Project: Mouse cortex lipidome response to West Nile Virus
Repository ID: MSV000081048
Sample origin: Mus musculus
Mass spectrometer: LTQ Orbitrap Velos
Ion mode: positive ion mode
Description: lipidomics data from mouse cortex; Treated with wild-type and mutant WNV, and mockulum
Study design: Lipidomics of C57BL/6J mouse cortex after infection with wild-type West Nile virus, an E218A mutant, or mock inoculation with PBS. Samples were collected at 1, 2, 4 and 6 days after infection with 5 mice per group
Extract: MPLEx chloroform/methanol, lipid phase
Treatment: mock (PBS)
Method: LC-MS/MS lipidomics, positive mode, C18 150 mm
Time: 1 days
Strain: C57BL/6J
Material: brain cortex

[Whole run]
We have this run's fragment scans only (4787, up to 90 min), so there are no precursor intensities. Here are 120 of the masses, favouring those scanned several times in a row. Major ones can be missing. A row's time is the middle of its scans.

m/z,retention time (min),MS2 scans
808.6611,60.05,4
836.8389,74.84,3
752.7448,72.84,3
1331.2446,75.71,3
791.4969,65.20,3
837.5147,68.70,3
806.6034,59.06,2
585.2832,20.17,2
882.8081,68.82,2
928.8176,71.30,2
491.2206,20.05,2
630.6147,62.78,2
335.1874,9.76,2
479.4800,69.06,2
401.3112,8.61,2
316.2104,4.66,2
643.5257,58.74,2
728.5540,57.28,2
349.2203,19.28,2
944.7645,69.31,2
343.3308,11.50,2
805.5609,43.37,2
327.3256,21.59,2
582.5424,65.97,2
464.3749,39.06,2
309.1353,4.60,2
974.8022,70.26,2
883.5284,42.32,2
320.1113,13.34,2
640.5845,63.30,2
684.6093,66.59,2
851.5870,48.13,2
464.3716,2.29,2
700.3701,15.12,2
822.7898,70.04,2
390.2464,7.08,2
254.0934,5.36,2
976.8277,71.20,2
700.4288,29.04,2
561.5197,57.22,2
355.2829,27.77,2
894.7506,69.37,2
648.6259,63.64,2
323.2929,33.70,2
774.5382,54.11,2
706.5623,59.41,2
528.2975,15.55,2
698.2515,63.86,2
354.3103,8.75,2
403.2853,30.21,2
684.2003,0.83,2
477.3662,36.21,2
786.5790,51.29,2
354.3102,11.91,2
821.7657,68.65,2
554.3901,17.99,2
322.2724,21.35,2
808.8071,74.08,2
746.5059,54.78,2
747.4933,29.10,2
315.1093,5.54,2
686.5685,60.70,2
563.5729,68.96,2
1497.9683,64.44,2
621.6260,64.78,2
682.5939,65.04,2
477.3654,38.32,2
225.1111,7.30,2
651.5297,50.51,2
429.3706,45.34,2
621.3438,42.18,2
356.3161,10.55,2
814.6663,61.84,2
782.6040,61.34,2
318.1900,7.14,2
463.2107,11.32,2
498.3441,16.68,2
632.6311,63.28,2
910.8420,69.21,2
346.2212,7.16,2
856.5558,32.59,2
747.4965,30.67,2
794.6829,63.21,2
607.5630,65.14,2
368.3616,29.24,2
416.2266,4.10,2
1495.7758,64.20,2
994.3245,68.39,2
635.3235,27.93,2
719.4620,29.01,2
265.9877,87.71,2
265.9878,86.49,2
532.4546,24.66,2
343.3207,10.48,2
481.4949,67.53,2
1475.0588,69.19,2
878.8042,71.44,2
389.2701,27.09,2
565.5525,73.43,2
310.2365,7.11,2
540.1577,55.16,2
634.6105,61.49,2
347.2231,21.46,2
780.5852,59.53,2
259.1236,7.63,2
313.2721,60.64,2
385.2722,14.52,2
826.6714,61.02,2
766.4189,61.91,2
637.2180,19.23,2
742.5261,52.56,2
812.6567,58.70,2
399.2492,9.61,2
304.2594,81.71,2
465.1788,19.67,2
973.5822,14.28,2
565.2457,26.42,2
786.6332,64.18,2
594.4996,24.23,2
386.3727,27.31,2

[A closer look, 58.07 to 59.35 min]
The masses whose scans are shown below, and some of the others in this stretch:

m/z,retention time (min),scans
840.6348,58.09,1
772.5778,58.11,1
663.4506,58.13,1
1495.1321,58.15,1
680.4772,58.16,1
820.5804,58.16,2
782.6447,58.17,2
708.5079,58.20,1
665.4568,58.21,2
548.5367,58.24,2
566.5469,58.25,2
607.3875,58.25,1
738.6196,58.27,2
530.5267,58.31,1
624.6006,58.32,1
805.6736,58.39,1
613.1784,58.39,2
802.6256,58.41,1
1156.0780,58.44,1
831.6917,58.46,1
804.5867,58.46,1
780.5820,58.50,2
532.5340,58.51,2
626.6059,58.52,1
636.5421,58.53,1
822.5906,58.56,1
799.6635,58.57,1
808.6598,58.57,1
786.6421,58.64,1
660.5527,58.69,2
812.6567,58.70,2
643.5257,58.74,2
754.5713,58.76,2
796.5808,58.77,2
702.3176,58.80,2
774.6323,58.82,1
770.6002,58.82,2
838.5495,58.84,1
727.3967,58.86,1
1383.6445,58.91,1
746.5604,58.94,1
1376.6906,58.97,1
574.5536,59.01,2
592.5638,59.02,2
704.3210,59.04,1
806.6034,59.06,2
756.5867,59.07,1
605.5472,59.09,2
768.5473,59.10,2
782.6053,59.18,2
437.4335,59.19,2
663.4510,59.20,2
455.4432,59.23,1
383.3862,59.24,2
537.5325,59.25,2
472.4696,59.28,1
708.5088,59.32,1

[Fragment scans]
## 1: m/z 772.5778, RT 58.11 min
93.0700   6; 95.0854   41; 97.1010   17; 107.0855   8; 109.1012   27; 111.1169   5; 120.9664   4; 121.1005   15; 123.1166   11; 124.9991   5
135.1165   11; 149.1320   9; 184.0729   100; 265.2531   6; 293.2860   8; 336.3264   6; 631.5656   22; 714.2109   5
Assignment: Tentative composition C43H83NO8P+. Confidence 0.83.

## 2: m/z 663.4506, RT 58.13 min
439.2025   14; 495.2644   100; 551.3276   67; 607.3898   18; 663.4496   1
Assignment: Precursor loses C4H8 to 607.3898. Likely Tris(2,4-di-tert-butylphenyl)phosphate, CC(C)(C)c1ccc(OP(=O)(Oc2ccc(C(C)(C)C)cc2C(C)(C)C)Oc2ccc(C(C)(C)C)cc2C(C)(C)C)c(C(C)(C)C)c1 (C42H63O4P, [M+H]+). Confidence 0.80. Class: Organic phosphoric acids and derivatives.
Structure candidates for C42H63O4P [M+H]+, most likely first:
80% Tris(2,4-di-tert-butylphenyl)phosphate, CC(C)(C)c1ccc(OP(=O)(Oc2ccc(C(C)(C)C)cc2C(C)(C)C)Oc2ccc(C(C)(C)C)cc2C(C)(C)C)c(C(C)(C)C)c1
4% tris(3,5-ditert-butylphenyl) phosphate, CC(C)(C)c1cc(OP(=O)(Oc2cc(C(C)(C)C)cc(C(C)(C)C)c2)Oc2cc(C(C)(C)C)cc(C(C)(C)C)c2)cc(C(C)(C)C)c1
16% not listed

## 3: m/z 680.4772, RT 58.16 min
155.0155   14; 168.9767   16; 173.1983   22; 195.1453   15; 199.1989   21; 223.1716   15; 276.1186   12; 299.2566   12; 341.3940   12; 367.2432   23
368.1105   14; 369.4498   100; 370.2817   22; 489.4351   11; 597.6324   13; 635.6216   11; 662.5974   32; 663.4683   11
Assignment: Tentative composition C42H67NO4P+. Another ion of the same compound would help confirm this.

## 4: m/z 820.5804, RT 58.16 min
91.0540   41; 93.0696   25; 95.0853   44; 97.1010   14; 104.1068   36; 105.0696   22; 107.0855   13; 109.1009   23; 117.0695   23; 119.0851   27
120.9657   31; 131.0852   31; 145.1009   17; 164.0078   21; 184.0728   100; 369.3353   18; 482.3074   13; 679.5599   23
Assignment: Tentative composition C47H83NO8P+. Confidence 0.79. Class: Glycerophospholipids. A better scan would help confirm this.

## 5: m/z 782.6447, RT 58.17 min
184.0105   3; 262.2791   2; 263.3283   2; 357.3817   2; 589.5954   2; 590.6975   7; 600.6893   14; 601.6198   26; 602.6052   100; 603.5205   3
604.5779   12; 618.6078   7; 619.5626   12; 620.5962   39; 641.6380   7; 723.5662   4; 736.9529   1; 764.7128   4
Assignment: Precursor loses C6H10O5 to 620.5962. Tentative composition C46H88NO8+. A better scan would help confirm this.

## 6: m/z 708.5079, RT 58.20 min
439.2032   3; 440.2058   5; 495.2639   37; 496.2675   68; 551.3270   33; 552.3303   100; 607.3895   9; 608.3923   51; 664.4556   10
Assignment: Ranked ion formulas (unconfirmed): C37H76NO7P2+, score 0.11. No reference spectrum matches.

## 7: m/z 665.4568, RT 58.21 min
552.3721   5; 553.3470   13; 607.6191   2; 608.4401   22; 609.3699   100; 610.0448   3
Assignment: Tentative composition C42H64O4P+. What was isolated is the M+2 isotope of that ion.

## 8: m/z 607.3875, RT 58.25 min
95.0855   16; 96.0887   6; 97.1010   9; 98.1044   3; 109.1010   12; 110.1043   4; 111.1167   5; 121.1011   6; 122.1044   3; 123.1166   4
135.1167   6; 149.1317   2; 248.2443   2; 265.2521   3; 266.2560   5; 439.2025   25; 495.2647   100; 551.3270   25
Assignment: Precursor loses C4H8 to 551.3270. Ion C38H56O4P+, likely [M+H]+ of C38H55O4P; structure open. Confidence 0.81.
Structure candidates for C38H55O4P [M+H]+, most likely first:
15% CC(C)(C)c1ccc(OP(=O)(Oc2ccc(C(C)(C)C)cc2C(C)(C)C)Oc2ccc(C(C)(C)C)cc2C(C)(C)C)cc1 (in silico)
6% (2-tert-butylphenyl) bis(2,4-ditert-butylphenyl) phosphate, CC(C)(C)c1ccc(OP(=O)(Oc2ccccc2C(C)(C)C)Oc2ccc(C(C)(C)C)cc2C(C)(C)C)c(C(C)(C)C)c1
79% not listed

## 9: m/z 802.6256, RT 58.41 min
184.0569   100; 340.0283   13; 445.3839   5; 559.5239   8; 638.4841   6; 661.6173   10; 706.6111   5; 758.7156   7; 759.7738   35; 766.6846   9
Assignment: Tentative composition C45H89NO8P+. A better scan would help confirm this.

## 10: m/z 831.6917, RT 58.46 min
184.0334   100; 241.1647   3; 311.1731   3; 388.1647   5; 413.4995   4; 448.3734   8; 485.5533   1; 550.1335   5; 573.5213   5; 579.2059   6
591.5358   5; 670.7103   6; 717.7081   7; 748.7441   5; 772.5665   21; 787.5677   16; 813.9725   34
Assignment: Tentative composition C47H96N2O7P+. A better scan would help confirm this.

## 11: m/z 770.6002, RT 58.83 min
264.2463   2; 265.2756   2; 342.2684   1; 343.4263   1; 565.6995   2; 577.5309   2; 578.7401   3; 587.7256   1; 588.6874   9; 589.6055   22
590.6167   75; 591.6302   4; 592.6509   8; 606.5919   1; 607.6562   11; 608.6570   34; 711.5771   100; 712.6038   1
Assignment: Ion formula C42H86NNaO7P+; adduct and structure open. A better scan would help confirm this.

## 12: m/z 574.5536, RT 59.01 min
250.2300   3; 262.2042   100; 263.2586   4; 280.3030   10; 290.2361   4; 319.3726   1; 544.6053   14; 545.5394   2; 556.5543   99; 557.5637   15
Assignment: Tentative composition C38H72NO2+. A better scan would help confirm this. Some main peaks are unassigned, so the spectrum may be mixed.

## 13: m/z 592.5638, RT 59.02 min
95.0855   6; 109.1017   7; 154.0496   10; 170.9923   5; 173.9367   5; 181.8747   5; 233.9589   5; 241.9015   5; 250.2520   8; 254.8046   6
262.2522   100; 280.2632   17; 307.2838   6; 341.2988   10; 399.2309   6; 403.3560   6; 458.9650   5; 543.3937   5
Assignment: A weak lead: Cer 38:2;O2, C38H73NO3, [M+H]+. A better scan would help confirm this. Confidence 0.65.

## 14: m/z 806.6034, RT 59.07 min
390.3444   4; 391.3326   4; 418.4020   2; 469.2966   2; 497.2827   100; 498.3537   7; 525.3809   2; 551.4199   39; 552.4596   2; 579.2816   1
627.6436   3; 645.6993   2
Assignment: Tentative composition C47H85NO7P+. A better scan would help confirm this.

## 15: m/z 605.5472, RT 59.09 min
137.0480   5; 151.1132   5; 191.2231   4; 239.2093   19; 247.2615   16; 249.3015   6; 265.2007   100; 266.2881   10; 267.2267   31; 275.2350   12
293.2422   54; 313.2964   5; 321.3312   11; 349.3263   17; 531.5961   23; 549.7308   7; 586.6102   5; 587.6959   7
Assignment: Tentative composition C39H73O4+.

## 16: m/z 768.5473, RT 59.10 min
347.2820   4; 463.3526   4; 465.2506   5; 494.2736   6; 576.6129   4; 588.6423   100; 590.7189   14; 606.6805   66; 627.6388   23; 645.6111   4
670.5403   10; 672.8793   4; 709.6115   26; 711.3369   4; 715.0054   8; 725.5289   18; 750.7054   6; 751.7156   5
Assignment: Tentative composition C41H80NNaO8P+. Some main peaks are unassigned, so the spectrum may be mixed.

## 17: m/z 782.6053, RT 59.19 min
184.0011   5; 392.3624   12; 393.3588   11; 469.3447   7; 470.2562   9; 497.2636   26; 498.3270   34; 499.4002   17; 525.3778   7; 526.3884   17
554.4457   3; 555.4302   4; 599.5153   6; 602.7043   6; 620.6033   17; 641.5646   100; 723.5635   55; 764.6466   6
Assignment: Tentative composition C45H85NO7P+. A better scan would help confirm this. Confidence 0.71.

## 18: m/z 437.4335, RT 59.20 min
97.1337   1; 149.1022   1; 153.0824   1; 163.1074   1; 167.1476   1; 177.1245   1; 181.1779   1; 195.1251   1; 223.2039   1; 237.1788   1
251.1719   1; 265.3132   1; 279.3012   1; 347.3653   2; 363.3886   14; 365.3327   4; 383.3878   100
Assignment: Tentative composition C29H57O2+. Another ion of the same compound would help confirm this. Confidence 0.51.

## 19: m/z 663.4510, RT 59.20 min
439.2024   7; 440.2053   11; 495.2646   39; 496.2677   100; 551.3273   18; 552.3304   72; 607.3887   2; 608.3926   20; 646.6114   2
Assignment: Likely Tris(2,4-di-tert-butylphenyl)phosphate, CC(C)(C)c1ccc(OP(=O)(Oc2ccc(C(C)(C)C)cc2C(C)(C)C)Oc2ccc(C(C)(C)C)cc2C(C)(C)C)c(C(C)(C)C)c1 (C42H63O4P, [M+H]+). Some main peaks are unassigned, so the spectrum may be mixed.

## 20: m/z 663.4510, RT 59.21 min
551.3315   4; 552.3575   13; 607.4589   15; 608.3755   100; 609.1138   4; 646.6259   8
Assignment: Ion formula C42H64O4P+; adduct and structure open. A better scan would help confirm this. Some main peaks are unassigned, so the spectrum may be mixed.

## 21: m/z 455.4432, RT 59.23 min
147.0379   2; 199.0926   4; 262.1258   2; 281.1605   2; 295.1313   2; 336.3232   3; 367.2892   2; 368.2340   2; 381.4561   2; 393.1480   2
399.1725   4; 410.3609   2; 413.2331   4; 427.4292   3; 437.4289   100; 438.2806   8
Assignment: Tentative composition C29H59O3+. A better scan would help confirm this.

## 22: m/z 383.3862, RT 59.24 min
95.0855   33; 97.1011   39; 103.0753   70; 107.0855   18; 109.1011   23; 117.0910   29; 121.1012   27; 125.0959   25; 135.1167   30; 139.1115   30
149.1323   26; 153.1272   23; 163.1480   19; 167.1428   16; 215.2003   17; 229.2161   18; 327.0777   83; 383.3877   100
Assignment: Ion C25H51O2+, likely [M+H]+ of C25H50O2; structure open. Confidence 0.87.
Structure candidates for C25H50O2 [M+H]+, most likely first:
38% Methyl tetracosanoate, CCCCCCCCCCCCCCCCCCCCCCCC(=O)OC
62% not listed

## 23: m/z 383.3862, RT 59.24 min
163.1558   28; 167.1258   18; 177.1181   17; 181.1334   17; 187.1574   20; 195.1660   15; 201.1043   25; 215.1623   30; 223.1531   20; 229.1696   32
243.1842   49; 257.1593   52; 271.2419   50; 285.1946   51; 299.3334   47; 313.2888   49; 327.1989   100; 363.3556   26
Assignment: Tentative composition C25H51O2+. A better scan would help confirm this. Some main peaks are unassigned, so the spectrum may be mixed.

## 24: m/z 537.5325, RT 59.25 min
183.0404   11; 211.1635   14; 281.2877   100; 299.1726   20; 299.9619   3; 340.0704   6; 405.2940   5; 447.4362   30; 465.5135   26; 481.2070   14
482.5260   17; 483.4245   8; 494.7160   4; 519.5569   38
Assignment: Tentative composition C34H69N2O2+. A better scan would help confirm this.

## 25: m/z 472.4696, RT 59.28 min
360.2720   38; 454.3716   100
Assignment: Tentative composition C29H62NO3+. A better scan would help confirm this.

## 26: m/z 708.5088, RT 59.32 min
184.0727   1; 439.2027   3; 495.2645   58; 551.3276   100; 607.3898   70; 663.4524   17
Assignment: Precursor loses C2H7N to 663.4524. Ranked ion formulas (unconfirmed): C44H71NO4P+, score 0.12. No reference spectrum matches.

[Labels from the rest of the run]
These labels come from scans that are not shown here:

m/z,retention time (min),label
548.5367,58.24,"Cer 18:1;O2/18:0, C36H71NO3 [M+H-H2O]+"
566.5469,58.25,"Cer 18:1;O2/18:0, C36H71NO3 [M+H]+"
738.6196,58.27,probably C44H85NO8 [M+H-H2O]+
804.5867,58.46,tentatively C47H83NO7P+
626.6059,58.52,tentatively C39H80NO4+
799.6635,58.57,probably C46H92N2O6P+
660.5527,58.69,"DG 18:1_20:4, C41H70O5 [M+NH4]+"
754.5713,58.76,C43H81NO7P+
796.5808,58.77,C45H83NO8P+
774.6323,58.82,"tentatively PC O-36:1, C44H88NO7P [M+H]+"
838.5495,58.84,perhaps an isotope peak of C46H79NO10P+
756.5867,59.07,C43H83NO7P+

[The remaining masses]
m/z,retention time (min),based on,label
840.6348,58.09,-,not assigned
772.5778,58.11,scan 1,tentatively C43H83NO8P+
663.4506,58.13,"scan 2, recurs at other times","likely Tris(2,4-di-tert-butylphenyl)phosphate, C42H63O4P [M+H]+, usually a lab contaminant (perhaps background, or a peak's tail)"
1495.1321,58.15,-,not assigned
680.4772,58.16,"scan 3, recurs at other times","tentatively C42H67NO4P+ (perhaps background, or a peak's tail)"
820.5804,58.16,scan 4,tentatively C47H83NO8P+
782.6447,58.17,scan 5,tentatively C46H88NO8+
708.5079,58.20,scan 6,not assigned
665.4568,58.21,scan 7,perhaps an isotope peak of C42H64O4P+
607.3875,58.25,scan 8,probably C38H55O4P [M+H]+
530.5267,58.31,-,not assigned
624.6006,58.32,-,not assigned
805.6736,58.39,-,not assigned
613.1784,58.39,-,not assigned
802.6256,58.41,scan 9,tentatively C45H89NO8P+
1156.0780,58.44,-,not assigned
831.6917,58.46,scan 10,tentatively C47H96N2O7P+
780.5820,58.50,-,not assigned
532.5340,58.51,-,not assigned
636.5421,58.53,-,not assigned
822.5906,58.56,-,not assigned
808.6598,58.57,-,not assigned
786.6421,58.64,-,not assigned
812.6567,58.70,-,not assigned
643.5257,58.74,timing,probably [M+H]+ of the molecule that gives 660.5527 (DG 18:1_20:4)
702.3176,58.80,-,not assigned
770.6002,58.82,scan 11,probably C42H86NNaO7P+
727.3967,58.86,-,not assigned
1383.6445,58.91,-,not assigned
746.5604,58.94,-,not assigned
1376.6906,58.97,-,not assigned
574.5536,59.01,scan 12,tentatively C38H72NO2+ (the spectrum may be mixed)
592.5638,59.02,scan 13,"tentatively Cer 38:2;O2, C38H73NO3 [M+H]+"
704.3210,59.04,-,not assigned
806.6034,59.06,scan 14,tentatively C47H85NO7P+
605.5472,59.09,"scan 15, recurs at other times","tentatively C39H73O4+ (perhaps background, or a peak's tail)"
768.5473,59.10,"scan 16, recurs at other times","tentatively C41H80NNaO8P+ (the spectrum may be mixed) (perhaps background, or a peak's tail)"
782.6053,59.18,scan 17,tentatively C45H85NO7P+
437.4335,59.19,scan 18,tentatively C29H57O2+
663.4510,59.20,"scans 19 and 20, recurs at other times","likely Tris(2,4-di-tert-butylphenyl)phosphate, C42H63O4P [M+H]+ (the spectrum may be mixed), usually a lab contaminant (perhaps background, or a peak's tail)"
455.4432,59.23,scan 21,tentatively C29H59O3+
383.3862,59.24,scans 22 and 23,probably C25H50O2 [M+H]+
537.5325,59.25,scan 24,tentatively C34H69N2O2+
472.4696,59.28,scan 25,tentatively C29H62NO3+
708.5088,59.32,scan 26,not assigned

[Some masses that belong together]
- At 58.69 min, 2 masses probably come from one molecule, DG 18:1_20:4 (C41H70O5): 660.5527 [M+NH4]+ and 643.5257 [M+H]+.